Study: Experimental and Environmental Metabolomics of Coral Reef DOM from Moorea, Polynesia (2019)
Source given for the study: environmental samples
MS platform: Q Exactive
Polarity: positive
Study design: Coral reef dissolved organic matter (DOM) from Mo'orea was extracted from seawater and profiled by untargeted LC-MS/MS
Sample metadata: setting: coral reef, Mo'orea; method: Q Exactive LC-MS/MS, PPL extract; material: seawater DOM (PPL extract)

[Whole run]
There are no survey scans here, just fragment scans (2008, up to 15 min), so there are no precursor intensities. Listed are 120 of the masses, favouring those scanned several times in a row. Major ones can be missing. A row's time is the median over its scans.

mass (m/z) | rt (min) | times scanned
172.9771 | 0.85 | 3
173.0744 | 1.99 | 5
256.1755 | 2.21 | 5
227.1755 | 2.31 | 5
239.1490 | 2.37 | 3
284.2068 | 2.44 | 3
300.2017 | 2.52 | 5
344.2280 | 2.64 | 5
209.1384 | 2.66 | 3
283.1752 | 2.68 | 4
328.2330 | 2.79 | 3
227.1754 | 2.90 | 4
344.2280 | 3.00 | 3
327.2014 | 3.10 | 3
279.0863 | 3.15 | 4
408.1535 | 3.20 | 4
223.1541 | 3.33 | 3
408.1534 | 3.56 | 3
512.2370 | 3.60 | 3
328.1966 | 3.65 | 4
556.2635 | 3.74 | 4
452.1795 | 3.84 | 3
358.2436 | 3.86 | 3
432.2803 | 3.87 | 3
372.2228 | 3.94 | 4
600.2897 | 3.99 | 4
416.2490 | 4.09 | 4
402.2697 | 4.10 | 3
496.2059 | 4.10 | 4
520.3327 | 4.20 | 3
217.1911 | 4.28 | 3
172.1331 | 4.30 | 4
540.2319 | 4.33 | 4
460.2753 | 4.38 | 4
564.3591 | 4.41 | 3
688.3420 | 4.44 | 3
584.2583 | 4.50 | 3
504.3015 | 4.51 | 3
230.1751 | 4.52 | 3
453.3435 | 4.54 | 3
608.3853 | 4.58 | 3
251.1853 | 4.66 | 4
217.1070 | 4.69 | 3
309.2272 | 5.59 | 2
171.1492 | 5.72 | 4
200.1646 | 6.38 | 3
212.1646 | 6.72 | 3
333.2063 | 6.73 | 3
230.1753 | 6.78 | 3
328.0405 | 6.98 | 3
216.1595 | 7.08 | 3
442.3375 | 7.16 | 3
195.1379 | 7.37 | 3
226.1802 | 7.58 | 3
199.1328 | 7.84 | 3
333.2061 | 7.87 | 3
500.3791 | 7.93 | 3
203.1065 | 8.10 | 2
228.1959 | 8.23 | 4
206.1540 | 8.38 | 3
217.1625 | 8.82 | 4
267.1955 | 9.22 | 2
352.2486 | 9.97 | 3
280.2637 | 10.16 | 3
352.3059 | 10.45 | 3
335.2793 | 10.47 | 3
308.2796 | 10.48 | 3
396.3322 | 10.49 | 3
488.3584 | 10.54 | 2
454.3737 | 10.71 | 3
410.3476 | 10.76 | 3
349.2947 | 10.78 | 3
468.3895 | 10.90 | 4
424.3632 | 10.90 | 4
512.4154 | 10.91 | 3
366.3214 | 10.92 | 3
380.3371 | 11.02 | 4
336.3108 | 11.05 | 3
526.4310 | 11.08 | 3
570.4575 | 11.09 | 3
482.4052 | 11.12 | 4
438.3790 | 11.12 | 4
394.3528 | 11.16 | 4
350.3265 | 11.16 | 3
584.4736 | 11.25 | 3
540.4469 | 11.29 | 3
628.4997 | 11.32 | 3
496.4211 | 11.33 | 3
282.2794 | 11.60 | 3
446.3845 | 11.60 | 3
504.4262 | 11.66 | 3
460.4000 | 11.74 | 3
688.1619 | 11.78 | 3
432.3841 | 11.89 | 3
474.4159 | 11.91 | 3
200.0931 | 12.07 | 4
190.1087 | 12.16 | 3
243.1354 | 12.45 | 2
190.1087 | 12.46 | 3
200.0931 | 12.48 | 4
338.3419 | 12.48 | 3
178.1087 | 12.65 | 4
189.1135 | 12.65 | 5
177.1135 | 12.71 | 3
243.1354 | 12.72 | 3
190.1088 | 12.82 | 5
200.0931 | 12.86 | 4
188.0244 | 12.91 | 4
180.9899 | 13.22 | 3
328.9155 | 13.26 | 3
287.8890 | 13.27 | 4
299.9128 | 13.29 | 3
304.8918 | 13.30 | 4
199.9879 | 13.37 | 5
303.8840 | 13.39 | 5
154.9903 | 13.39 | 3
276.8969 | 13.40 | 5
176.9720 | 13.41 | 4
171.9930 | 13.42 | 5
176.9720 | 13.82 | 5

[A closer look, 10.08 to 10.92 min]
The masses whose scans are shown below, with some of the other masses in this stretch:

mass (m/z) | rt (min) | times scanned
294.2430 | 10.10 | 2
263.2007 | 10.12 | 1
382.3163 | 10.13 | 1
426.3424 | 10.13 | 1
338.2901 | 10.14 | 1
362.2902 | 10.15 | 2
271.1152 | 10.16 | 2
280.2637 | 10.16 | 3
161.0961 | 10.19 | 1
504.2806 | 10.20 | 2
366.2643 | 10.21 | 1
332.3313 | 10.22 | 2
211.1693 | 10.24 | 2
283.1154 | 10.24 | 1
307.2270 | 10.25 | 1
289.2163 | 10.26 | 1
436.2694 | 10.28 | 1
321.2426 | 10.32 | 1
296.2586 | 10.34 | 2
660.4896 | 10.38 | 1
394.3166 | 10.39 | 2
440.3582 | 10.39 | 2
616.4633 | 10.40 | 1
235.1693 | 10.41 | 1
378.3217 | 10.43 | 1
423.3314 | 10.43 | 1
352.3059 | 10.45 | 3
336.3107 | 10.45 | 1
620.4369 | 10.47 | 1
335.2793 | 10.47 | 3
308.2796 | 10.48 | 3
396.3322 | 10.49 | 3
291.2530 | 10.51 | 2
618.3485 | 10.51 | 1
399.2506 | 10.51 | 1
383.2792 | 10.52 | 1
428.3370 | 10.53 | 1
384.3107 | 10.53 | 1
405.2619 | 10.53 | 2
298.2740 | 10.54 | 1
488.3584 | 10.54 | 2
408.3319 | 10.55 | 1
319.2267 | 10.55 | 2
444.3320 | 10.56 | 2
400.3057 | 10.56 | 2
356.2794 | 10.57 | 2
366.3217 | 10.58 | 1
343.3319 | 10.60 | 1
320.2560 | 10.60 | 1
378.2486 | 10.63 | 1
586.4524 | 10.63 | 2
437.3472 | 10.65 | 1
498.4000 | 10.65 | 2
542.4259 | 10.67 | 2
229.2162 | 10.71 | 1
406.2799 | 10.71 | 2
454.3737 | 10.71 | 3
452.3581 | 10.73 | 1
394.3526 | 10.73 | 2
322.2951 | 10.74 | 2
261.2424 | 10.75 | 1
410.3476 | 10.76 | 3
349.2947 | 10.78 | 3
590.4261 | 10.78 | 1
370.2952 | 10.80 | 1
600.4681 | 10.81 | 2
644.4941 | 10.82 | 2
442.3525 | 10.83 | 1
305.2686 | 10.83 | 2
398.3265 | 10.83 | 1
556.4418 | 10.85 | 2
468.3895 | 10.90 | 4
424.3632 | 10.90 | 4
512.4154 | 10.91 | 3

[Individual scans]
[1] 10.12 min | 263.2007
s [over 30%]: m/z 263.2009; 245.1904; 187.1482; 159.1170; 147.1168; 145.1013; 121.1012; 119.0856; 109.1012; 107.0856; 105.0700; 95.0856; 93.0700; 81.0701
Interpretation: The ion is C17H27O2+. (p = 1.00).
Peak assignments:
  263.2009 precursor
  245.1904 C17H25O+ (H2O lost)
  187.1482 C14H19+ (C3H8O2 lost)
  159.1170 C12H15+
  147.1168 C11H15+
  145.1013 C11H13+
  121.1012 C9H13+
  119.0856 C9H11+
  109.1012 C8H13+
  107.0856 C8H11+
  105.0700 C8H9+
  95.0856 C7H11+
  93.0700 C7H9+
  81.0701 C6H9+

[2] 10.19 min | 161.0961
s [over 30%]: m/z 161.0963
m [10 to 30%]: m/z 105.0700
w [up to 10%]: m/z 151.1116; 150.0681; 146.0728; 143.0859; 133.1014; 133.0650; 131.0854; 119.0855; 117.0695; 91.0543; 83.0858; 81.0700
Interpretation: The ion is C11H13O+. (p = 1.00).
Peak assignments:
  161.0963 precursor
  146.0728 C10H10O+•
  143.0859 C11H11+ (H2O lost)
  133.1014 C10H13+ (CO lost)
  133.0650 C9H9O+ (C2H4 lost)
  131.0854 C10H11+ (CH2O lost)
  119.0855 C9H11+ (C2H2O lost)
  117.0695 C9H9+ (C2H4O lost)
  105.0700 C8H9+ (C3H4O lost)
  91.0543 C7H7+ (C4H6O lost)
  81.0700 C6H9+ (C5H4O lost)

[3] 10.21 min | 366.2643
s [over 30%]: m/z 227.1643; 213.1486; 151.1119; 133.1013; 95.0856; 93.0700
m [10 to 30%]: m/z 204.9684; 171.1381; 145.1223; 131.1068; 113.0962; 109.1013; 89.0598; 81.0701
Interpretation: The ion is C21H36NO4+. (p = 0.98).
Peak assignments:
  227.1643 C13H23O3+
  213.1486 C12H21O3+
  171.1381 C10H19O2+
  151.1119 C10H15O+
  145.1223 C8H17O2+
  133.1013 C10H13+
  131.1068 C7H15O2+
  113.0962 C7H13O+
  109.1013 C8H13+
  95.0856 C7H11+
  93.0700 C7H9+
  81.0701 C6H9+

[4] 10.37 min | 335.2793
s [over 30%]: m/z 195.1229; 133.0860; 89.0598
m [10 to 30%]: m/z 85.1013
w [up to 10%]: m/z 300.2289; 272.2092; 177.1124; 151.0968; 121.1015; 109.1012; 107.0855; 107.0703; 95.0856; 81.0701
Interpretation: C18H39O5+; most likely C18H38O5 as [M+H]+. No structure assigned. (p = 0.98).
Peak assignments:
  195.1229 C8H19O5+
  151.0968 C6H15O4+
  109.1012 C8H13+
  107.0703 C4H11O3+
  95.0856 C7H11+
  85.1013 C6H13+
  81.0701 C6H9+

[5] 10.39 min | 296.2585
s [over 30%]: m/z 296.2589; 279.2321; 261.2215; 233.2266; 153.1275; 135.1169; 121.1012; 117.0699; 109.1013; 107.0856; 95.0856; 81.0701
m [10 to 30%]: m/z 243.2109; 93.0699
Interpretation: The ion is C18H34NO2+. (p = 1.00).
Peak assignments:
  296.2589 precursor
  279.2321 C18H31O2+ (NH3 lost)
  261.2215 C18H29O+ (H2O + NH3 lost)
  243.2109 C18H27+ (2 H2O + NH3 lost)
  233.2266 C17H29+ (CH5NO2 lost)
  153.1275 C10H17O+
  135.1169 C10H15+
  121.1012 C9H13+
  117.0699 C9H9+
  109.1013 C8H13+
  107.0856 C8H11+
  95.0856 C7H11+
  93.0699 C7H9+
  81.0701 C6H9+

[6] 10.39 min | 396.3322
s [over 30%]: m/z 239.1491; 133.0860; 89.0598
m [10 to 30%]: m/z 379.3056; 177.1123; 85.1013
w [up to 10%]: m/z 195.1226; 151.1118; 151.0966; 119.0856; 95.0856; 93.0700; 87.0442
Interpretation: C20H46NO6+; most likely C20H42O6 as [M+NH4]+. No structure assigned. (p = 0.95).
Chance of each structure for C20H42O6 [M+NH4]+:
  2-[2-[2-[2-(2-decoxyethoxy)ethoxy]ethoxy]ethoxy]ethanol, CCCCCCCCCCOCCOCCOCCOCCOCCO: 52%
  CCCCC(C)CCCCOCCOCCOCCOCCOCCO: 6%
  CCCCCCC(C)CCOCCOCCOCCOCCOCCO: 5%
  CC(C)CCCCCCCOCCOCCOCCOCCOCCO: 4%
  CCCCCC(C)CCCOCCOCCOCCOCCOCCO: 4%
  none of these: 29%
Peak assignments:
  379.3056 C20H43O6+ (NH3 lost)
  239.1491 C10H23O6+
  195.1226 C8H19O5+
  177.1123 C8H17O4+
  151.0966 C6H15O4+
  133.0860 C6H13O3+
  89.0598 C4H9O2+
  85.1013 C6H13+

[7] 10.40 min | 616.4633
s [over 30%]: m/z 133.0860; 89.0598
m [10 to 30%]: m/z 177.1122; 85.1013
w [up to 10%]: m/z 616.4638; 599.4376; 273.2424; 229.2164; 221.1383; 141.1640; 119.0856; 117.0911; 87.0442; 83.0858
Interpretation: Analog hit: Polidocanol | CCCCCCCCCCCCOCCOCCOCCOCCOCCOCCOCCOCCOCCO | [M+NH4]+ | delta +15.9949 | +O. (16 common, 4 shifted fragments) Ion C30H66NO11+, neutral C30H62O11. Reads as an extra oxygen (hydroxylated or oxidized form). Treat the relationship as a lead only.
Peak assignments:
  616.4638 precursor
  599.4376 C30H63O11+ (NH3 lost)
  273.2424 C16H33O3+
  229.2164 C14H29O2+
  221.1383 C10H21O5+
  177.1122 C8H17O4+
  133.0860 C6H13O3+
  117.0911 C6H13O2+
  89.0598 C4H9O2+
  87.0442 C4H7O2+
  85.1013 C6H13+
  83.0858 C6H11+

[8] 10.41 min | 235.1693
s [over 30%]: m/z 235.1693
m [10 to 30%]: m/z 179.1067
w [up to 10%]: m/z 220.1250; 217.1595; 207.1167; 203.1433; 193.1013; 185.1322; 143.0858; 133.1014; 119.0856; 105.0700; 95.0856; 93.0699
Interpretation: The ion is C15H23O2+. (p = 1.00).
Peak assignments:
  235.1693 precursor
  217.1595 C15H21O+ (H2O lost)
  203.1433 C14H19O+ (CH4O lost)
  185.1322 C14H17+
  179.1067 C11H15O2+ (C4H8 lost)
  133.1014 C10H13+
  119.0856 C9H11+
  105.0700 C8H9+
  95.0856 C7H11+
  93.0699 C7H9+

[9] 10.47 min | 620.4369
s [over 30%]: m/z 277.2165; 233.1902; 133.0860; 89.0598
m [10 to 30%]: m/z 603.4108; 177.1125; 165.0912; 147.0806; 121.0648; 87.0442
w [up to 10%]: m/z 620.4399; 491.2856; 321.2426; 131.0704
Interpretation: Level 3: related to the [M+NH4]+ ion of Nonoxynol-9, CCCCCCCCCc1ccc(OCCOCCOCCOCCOCCOCCOCCOCCOCCO)cc1, with -CH2 (-14.0157 Da). 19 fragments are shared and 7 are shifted. Formula C32H58O10, [M+NH4]+. Likely change: one CH2 fewer (demethylated form or lower homolog). Treat the relationship as a lead only.
Peak assignments:
  620.4399 precursor
  603.4108 C32H59O10+ (NH3 lost)
  491.2856 C24H43O10+
  321.2426 C20H33O3+
  277.2165 C18H29O2+
  233.1902 C16H25O+
  177.1125 C8H17O4+
  165.0912 C10H13O2+
  147.0806 C10H11O+
  133.0860 C6H13O3+
  131.0704 C6H11O3+
  121.0648 C8H9O+
  89.0598 C4H9O2+
  87.0442 C4H7O2+

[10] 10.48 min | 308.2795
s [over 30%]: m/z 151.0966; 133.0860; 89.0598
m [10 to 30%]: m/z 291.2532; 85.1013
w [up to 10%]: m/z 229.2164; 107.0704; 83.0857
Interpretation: [M+NH4]+ of C16H34O4; a weak lead is 2-[2-(2-decoxyethoxy)ethoxy]ethanol, CCCCCCCCCCOCCOCCOCCO or something close to it. (p = 0.56).
Peak assignments:
  291.2532 C16H35O4+ (NH3 lost)
  151.0966 C6H15O4+
  107.0704 C4H11O3+
  85.1013 C6H13+

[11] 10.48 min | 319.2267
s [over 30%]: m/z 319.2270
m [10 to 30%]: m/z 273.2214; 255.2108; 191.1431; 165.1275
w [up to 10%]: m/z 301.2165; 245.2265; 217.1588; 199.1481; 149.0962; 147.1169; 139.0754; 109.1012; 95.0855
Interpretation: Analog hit: 7-hydroxy-1,4a-dimethyl-9-oxo-7-propan-2-yl-2,3,4,4b,5,6,10,10a-octahydrophenanthrene-1-carboxylic acid | CC(C)C1(O)C=C2C(=O)CC3C(C)(C(=O)O)CCCC3(C)C2CC1 | [M+H-H2O]+ | delta +2.0157 | +H2. (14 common, 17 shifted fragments) That gives C20H31O3+. Most simply two more hydrogens (a reduced form), position undetermined. The formula is firmer than the structure.
Peak assignments:
  319.2270 precursor
  301.2165 C20H29O2+ (H2O lost)
  273.2214 C19H29O+ (CH2O2 lost)
  255.2108 C19H27+ (CH2O2 + H2O lost)
  245.2265 C18H29+ (C2H2O3 lost)
  217.1588 C15H21O+
  199.1481 C15H19+
  191.1431 C13H19O+
  165.1275 C11H17O+
  149.0962 C10H13O+
  147.1169 C11H15+
  139.0754 C8H11O2+
  109.1012 C8H13+
  95.0855 C7H11+

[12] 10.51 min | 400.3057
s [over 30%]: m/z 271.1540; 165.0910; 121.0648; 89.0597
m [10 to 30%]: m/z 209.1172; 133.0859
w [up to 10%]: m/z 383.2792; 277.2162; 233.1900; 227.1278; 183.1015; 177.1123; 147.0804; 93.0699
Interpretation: Likely Triton X-45(n=4), CC(C)(C)CC(C)(C)c1ccc(OCCOCCOCCOCCO)cc1 (C22H38O5, [M+NH4]+). (p = 0.79).
Chance of each structure for C22H38O5 [M+NH4]+:
  Triton X-45(n=4), CC(C)(C)CC(C)(C)c1ccc(OCCOCCOCCOCCO)cc1: 79%
  none of these: 21%
Peak assignments:
  383.2792 C22H39O5+ (NH3 lost)
  271.1540 C14H23O5+
  209.1172 C12H17O3+
  165.0910 C10H13O2+
  147.0804 C10H11O+
  121.0648 C8H9O+
  93.0699 C7H9+

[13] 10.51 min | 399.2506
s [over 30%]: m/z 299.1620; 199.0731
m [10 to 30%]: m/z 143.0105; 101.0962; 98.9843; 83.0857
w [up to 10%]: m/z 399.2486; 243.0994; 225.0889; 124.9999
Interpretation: Neutral formula C18H39O7P ([M+H]+); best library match Tri(butoxyethyl)phosphate, SMILES CCCCOCCOP(=O)(OCCOCCCC)OCCOCCCC.
Peak assignments:
  399.2486 precursor
  299.1620 C12H28O6P+
  243.0994 C8H20O6P+
  225.0889 C8H18O5P+
  199.0731 C6H16O5P+
  143.0105 C2H8O5P+
  124.9999 C2H6O4P+
  101.0962 C6H13O+
  98.9843 H4O4P+
  83.0857 C6H11+

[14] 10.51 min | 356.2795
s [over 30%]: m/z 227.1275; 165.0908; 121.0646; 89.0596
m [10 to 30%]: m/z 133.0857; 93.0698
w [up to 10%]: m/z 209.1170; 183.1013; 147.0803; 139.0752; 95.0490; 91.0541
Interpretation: The ion is C20H38NO4+. (p = 1.00). Class: Benzene and substituted derivatives.
Peak assignments:
  227.1275 C12H19O4+
  165.0908 C10H13O2+
  147.0803 C10H11O+
  139.0752 C8H11O2+
  121.0646 C8H9O+
  95.0490 C6H7O+
  93.0698 C7H9+

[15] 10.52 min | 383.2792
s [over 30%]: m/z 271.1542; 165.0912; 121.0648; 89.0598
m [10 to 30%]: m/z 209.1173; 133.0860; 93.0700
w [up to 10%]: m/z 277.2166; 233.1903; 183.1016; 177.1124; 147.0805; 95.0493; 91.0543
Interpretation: Appears at about the same time as scan 12, and together they fit one molecule, C22H38O5, as [M+NH4]+ there and [M+H]+ here. The ion is then C22H39O5+.
Peak assignments:
  277.2166 C18H29O2+
  271.1542 C14H23O5+
  233.1903 C16H25O+
  209.1173 C12H17O3+
  183.1016 C10H15O3+
  165.0912 C10H13O2+
  147.0805 C10H11O+
  121.0648 C8H9O+
  93.0700 C7H9+

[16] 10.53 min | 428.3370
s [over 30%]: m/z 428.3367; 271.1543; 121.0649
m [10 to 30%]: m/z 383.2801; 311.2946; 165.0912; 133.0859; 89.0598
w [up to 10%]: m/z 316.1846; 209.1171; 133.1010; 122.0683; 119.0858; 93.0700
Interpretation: C24H46NO5+; most likely C24H42O5 as [M+NH4]+. No structure assigned. (p = 0.95).
Peak assignments:
  428.3367 precursor
  383.2801 C22H39O5+ (C2H7N lost)
  311.2946 C20H39O2+
  271.1543 C14H23O5+
  209.1171 C12H17O3+
  165.0912 C10H13O2+
  133.1010 C10H13+
  121.0649 C8H9O+
  119.0858 C9H11+
  93.0700 C7H9+

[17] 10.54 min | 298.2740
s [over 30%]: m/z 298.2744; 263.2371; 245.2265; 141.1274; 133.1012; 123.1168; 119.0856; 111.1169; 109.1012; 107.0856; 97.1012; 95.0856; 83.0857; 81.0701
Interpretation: The ion is C18H36NO2+. (p = 1.00). Class: Fatty Acyls.
Peak assignments:
  298.2744 precursor
  263.2371 C18H31O+ (H2O + NH3 lost)
  245.2265 C18H29+ (2 H2O + NH3 lost)
  141.1274 C9H17O+
  133.1012 C10H13+
  123.1168 C9H15+
  119.0856 C9H11+
  111.1169 C8H15+
  109.1012 C8H13+
  107.0856 C8H11+
  97.1012 C7H13+
  95.0856 C7H11+
  83.0857 C6H11+
  81.0701 C6H9+

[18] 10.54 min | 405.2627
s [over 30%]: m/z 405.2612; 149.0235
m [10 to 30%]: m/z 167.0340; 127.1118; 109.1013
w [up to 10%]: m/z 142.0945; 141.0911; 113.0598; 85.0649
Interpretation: Comes out with scan 12, and the two masses fit one molecule, C22H38O5, as [M+NH4]+ there and [M+Na]+ here. From this scan alone: C24H37O5+; most likely C24H36O5 as [M+H]+. No structure assigned. (p = 0.98).
Chance of each structure for C24H36O5 [M+H]+:
  2-O-octanoyl 1-O-octyl benzene-1,2-dicarboxylate, CCCCCCCCOC(=O)c1ccccc1C(=O)OC(=O)CCCCCCC: 7%
  CCCCC(CC)COC(=O)c1ccccc1C(=O)OCC(CC)CCC(C)=O (in silico): 5%
  CCCCCCCCOC(=O)c1ccccc1C(=O)OCCCCCCCC=O (in silico): 3%
  none of these: 85%
Peak assignments:
  405.2612 precursor
  167.0340 C8H7O4+
  149.0235 C8H5O3+
  141.0911 C8H13O2+
  127.1118 C8H15O+
  109.1013 C8H13+

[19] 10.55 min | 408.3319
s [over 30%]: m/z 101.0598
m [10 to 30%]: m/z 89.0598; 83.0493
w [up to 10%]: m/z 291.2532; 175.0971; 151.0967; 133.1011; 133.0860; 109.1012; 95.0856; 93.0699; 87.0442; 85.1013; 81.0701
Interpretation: C21H46NO6+; most likely C21H42O6 as [M+NH4]+. No structure assigned. (p = 0.96).
Peak assignments:
  291.2532 C16H35O4+
  151.0967 C6H15O4+
  101.0598 C5H9O2+
  85.1013 C6H13+
  83.0493 C5H7O+

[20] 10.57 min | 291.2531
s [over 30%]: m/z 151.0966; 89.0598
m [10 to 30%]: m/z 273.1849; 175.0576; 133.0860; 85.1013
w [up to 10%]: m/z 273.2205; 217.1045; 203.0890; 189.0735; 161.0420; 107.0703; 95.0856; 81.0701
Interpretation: Appears at about the same time as scan 10, and together they fit one molecule, C16H34O4, as [M+NH4]+ there and [M+H]+ here. So this ion is probably C16H35O4+.
Peak assignments:
  151.0966 C6H15O4+
  107.0703 C4H11O3+
  95.0856 C7H11+
  85.1013 C6H13+
  81.0701 C6H9+

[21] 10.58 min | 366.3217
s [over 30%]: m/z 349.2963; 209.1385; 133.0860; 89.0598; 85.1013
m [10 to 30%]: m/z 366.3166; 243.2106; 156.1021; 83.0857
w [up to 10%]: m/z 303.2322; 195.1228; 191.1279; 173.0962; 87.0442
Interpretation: The ion is C19H44NO5+. (p = 1.00).
Peak assignments:
  209.1385 C9H21O5+
  195.1228 C8H19O5+
  191.1279 C9H19O4+
  156.1021 C8H14NO2+
  87.0442 C4H7O2+
  85.1013 C6H13+
  83.0857 C6H11+

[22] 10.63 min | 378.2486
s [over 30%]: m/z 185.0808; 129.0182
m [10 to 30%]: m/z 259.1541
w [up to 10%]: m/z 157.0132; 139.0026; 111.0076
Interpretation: Putatively Tributyl citrate (C18H32O7, [M+NH4]+): CCCCOC(=O)CC(O)(CC(=O)OCCCC)C(=O)OCCCC.
Peak assignments:
  259.1541 C13H23O5+
  185.0808 C9H13O4+
  157.0132 C6H5O5+
  129.0182 C5H5O4+
  111.0076 C5H3O3+

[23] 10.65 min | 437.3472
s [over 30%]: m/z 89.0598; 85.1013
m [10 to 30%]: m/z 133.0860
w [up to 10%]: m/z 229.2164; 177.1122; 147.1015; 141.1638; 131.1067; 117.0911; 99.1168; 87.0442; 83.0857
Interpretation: The ion is C23H49O7+. (p = 1.00).
Peak assignments:
  229.2164 C14H29O2+
  133.0860 C6H13O3+
  131.1067 C7H15O2+
  89.0598 C4H9O2+
  87.0442 C4H7O2+
  85.1013 C6H13+
  83.0857 C6H11+

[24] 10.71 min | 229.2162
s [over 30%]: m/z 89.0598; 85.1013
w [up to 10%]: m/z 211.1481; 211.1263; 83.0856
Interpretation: The ion is C14H29O2+. (p = 1.00). Class: Fatty Acyls. May be an in-source fragment.
Peak assignments:
  85.1013 C6H13+

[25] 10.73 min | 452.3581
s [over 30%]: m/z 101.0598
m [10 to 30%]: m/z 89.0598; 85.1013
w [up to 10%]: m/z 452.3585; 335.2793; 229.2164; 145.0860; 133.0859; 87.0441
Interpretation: Best ion formula, uncertain: C23H50NO7+. (p = 0.68).
Peak assignments:
  452.3585 precursor
  229.2164 C14H29O2+
  145.0860 C7H13O3+
  101.0598 C5H9O2+
  89.0598 C4H9O2+
  85.1013 C6H13+

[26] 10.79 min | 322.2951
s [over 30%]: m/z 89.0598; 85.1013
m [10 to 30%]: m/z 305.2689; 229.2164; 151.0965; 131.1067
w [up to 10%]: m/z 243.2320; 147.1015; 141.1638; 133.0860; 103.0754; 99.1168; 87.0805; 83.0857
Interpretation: C17H40NO4+; most likely C17H36O4 as [M+NH4]+. No structure assigned. (p = 0.97). Class: Organooxygen compounds.
Chance of each structure for C17H36O4 [M+NH4]+:
  CCCCCCCCCCOCCOCCOCC(C)O (in silico): 16%
  none of these: 84%
Peak assignments:
  305.2689 C17H37O4+ (NH3 lost)
  243.2320 C15H31O2+
  229.2164 C14H29O2+
  151.0965 C6H15O4+
  147.1015 C7H15O3+
  141.1638 C10H21+
  131.1067 C7H15O2+
  103.0754 C5H11O2+
  99.1168 C7H15+
  87.0805 C5H11O+
  85.1013 C6H13+
  83.0857 C6H11+

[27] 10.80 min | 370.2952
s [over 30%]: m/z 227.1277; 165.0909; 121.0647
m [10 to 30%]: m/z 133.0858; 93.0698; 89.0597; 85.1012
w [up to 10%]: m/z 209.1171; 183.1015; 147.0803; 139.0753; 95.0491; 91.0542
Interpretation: C21H40NO4+; most likely C21H36O4 as [M+NH4]+. No structure assigned. (p = 0.99). Class: Phenol ethers.
Chance of each structure for C21H36O4 [M+NH4]+:
  CCCCCCC(C)(C)c1ccc(OCCOCCOCCO)cc1: 29%
  none of these: 71%
Peak assignments:
  227.1277 C12H19O4+
  165.0909 C10H13O2+
  147.0803 C10H11O+
  139.0753 C8H11O2+
  121.0647 C8H9O+
  95.0491 C6H7O+
  93.0698 C7H9+
  85.1012 C6H13+

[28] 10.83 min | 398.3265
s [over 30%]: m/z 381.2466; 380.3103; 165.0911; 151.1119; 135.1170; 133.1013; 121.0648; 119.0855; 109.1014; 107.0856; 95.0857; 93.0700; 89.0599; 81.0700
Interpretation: The ion is C23H44NO4+. (p = 0.97).
Peak assignments:
  165.0911 C10H13O2+
  151.1119 C10H15O+
  135.1170 C10H15+
  133.1013 C10H13+
  121.0648 C8H9O+
  119.0855 C9H11+
  109.1014 C8H13+
  107.0856 C8H11+
  95.0857 C7H11+
  93.0700 C7H9+
  81.0700 C6H9+

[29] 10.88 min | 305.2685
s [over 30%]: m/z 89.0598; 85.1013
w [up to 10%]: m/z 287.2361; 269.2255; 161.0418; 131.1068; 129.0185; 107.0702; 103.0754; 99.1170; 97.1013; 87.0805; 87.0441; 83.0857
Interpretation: C17H37O4+; most likely C17H36O4 as [M+H]+. No structure assigned. (p = 0.98).
Peak assignments:
  131.1068 C7H15O2+
  107.0702 C4H11O3+
  103.0754 C5H11O2+
  87.0805 C5H11O+
  87.0441 C4H7O2+
  85.1013 C6H13+
  83.0857 C6H11+

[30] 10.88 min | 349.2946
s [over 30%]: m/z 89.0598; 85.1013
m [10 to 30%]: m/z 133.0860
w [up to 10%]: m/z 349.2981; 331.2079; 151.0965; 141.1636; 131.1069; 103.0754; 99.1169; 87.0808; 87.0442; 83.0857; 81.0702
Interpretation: The ion is C19H41O5+. (p = 1.00).
Peak assignments:
  349.2981 precursor
  151.0965 C6H15O4+
  141.1636 C10H21+
  131.1069 C7H15O2+
  103.0754 C5H11O2+
  99.1169 C7H15+
  87.0808 C5H11O+
  87.0442 C4H7O2+
  85.1013 C6H13+
  83.0857 C6H11+
  81.0702 C6H9+

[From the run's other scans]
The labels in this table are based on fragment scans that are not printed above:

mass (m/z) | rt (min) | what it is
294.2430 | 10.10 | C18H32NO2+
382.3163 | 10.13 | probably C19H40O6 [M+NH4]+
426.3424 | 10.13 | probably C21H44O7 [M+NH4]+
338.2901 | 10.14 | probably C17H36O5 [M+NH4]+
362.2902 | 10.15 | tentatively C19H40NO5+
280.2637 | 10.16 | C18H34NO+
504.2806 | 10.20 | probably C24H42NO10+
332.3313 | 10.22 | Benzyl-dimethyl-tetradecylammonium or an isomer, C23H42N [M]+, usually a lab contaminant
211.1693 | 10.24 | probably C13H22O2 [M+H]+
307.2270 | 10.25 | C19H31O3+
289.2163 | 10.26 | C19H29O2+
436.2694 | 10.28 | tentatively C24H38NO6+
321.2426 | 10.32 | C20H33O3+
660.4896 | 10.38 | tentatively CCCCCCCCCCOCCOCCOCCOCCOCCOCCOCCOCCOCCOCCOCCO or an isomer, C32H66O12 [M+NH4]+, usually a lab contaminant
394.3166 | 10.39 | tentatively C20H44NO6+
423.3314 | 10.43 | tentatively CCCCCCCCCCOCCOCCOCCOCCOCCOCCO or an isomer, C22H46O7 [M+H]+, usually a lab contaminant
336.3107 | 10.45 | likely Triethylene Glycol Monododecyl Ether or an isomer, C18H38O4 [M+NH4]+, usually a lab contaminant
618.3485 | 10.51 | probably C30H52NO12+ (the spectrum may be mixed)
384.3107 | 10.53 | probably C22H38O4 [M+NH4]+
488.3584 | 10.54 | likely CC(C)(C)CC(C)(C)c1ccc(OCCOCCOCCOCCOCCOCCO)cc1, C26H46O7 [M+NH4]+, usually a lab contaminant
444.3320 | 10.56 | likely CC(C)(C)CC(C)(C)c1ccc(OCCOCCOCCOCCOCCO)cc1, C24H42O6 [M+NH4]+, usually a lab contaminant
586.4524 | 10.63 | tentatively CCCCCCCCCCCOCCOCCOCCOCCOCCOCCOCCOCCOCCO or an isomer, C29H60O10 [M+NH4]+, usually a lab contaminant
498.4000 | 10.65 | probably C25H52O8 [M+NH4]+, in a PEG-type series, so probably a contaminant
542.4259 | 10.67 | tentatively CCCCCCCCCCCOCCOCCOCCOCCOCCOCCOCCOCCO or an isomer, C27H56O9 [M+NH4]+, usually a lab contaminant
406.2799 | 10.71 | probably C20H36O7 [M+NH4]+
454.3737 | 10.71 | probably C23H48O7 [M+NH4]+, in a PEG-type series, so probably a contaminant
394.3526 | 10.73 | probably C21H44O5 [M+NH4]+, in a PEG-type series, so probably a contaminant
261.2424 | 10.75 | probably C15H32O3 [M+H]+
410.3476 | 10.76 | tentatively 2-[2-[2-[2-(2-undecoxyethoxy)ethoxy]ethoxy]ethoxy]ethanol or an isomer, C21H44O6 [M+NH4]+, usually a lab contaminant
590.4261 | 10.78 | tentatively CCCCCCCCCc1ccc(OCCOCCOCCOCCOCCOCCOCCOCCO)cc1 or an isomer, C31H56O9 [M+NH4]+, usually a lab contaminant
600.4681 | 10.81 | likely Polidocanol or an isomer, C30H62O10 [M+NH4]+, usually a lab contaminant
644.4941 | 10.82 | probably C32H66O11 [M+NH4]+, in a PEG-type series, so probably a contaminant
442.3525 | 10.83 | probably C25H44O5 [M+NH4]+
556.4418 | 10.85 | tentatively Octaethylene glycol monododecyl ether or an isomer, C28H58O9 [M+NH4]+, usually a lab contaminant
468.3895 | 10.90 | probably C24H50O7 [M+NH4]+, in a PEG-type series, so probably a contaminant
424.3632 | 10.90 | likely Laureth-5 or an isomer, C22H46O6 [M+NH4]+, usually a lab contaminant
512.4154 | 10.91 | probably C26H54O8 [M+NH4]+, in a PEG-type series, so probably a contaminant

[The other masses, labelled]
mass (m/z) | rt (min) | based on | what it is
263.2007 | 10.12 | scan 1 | C17H27O2+
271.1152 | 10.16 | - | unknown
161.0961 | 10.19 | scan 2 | C11H13O+
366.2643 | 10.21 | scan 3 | C21H36NO4+
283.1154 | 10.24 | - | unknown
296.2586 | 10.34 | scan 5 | C18H34NO2+
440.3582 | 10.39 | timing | probably [M+NH4]+ of the molecule that gives 423.3314 (tentatively CCCCCCCCCCOCCOCCOCCOCCOCCOCCO or an isomer), usually a lab contaminant
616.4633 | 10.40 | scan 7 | probably C30H62O11 [M+NH4]+, in a PEG-type series, so probably a contaminant
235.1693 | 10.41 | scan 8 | C15H23O2+
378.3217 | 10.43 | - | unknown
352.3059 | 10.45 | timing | probably [M+NH4]+ of the molecule that gives 335.2793 (C18H38O5)
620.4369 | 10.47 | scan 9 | probably C32H58O10 [M+NH4]+
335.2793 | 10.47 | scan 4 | probably C18H38O5 [M+H]+
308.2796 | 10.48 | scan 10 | tentatively 2-[2-(2-decoxyethoxy)ethoxy]ethanol or an isomer, C16H34O4 [M+NH4]+, usually a lab contaminant
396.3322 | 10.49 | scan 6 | probably C20H42O6 [M+NH4]+, in a PEG-type series, so probably a contaminant
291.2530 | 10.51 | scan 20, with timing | probably [M+H]+ of the molecule that gives 308.2796 (tentatively 2-[2-(2-decoxyethoxy)ethoxy]ethanol or an isomer), usually a lab contaminant
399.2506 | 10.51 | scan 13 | putatively Tri(butoxyethyl)phosphate, C18H39O7P [M+H]+, usually a lab contaminant
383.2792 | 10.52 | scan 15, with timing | probably [M+H]+ of the molecule that gives 400.3057 (likely Triton X-45(n=4)), usually a lab contaminant
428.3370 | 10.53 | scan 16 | probably C24H42O5 [M+NH4]+
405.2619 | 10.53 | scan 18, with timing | probably C24H36O5 [M+H]+, though it may just be [M+Na]+ of the molecule that gives 400.3057 (likely Triton X-45(n=4)), usually a lab contaminant
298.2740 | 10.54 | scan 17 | C18H36NO2+
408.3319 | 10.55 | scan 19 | probably C21H42O6 [M+NH4]+
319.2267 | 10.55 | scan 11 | C20H31O3+
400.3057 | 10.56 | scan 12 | likely Triton X-45(n=4), C22H38O5 [M+NH4]+, usually a lab contaminant
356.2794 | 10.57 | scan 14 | C20H38NO4+, in a PEG-type series, so probably a contaminant
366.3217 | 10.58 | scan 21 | C19H44NO5+, in a PEG-type series, so probably a contaminant
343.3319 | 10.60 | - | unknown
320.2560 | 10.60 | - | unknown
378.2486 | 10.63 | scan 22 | putatively Tributyl citrate, C18H32O7 [M+NH4]+, usually a lab contaminant
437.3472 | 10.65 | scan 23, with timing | probably [M+H]+ of the molecule that gives 454.3737 (C23H48O7), in a PEG-type series, so probably a contaminant
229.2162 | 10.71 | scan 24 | C14H29O2+
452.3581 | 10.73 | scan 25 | tentatively C23H50NO7+
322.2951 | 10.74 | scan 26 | probably C17H36O4 [M+NH4]+, in a PEG-type series, so probably a contaminant
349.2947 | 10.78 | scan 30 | C19H41O5+
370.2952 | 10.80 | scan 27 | probably C21H36O4 [M+NH4]+, in a PEG-type series, so probably a contaminant
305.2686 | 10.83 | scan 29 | probably C17H36O4 [M+H]+
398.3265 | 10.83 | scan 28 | C23H44NO4+

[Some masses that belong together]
- At 10.43 min, 2 masses probably come from one molecule, tentatively CCCCCCCCCCOCCOCCOCCOCCOCCOCCO or an isomer (C22H46O7), usually a lab contaminant: 423.3314 [M+H]+ and 440.3582 [M+NH4]+.
- At 10.47 min, 2 masses probably come from one molecule, C18H38O5: 335.2793 [M+H]+ and 352.3059 [M+NH4]+.
- At 10.48 min, 2 masses probably come from one molecule, tentatively 2-[2-(2-decoxyethoxy)ethoxy]ethanol or an isomer (C16H34O4), usually a lab contaminant: 308.2796 [M+NH4]+ and 291.2530 [M+H]+.
- At 10.56 min, 2 masses probably come from one molecule, likely Triton X-45(n=4) (C22H38O5), usually a lab contaminant: 400.3057 [M+NH4]+ and 383.2792 [M+H]+.
- At 10.71 min, 2 masses probably come from one molecule, C23H48O7, in a PEG-type series, so probably a contaminant: 454.3737 [M+NH4]+ and 437.3472 [M+H]+.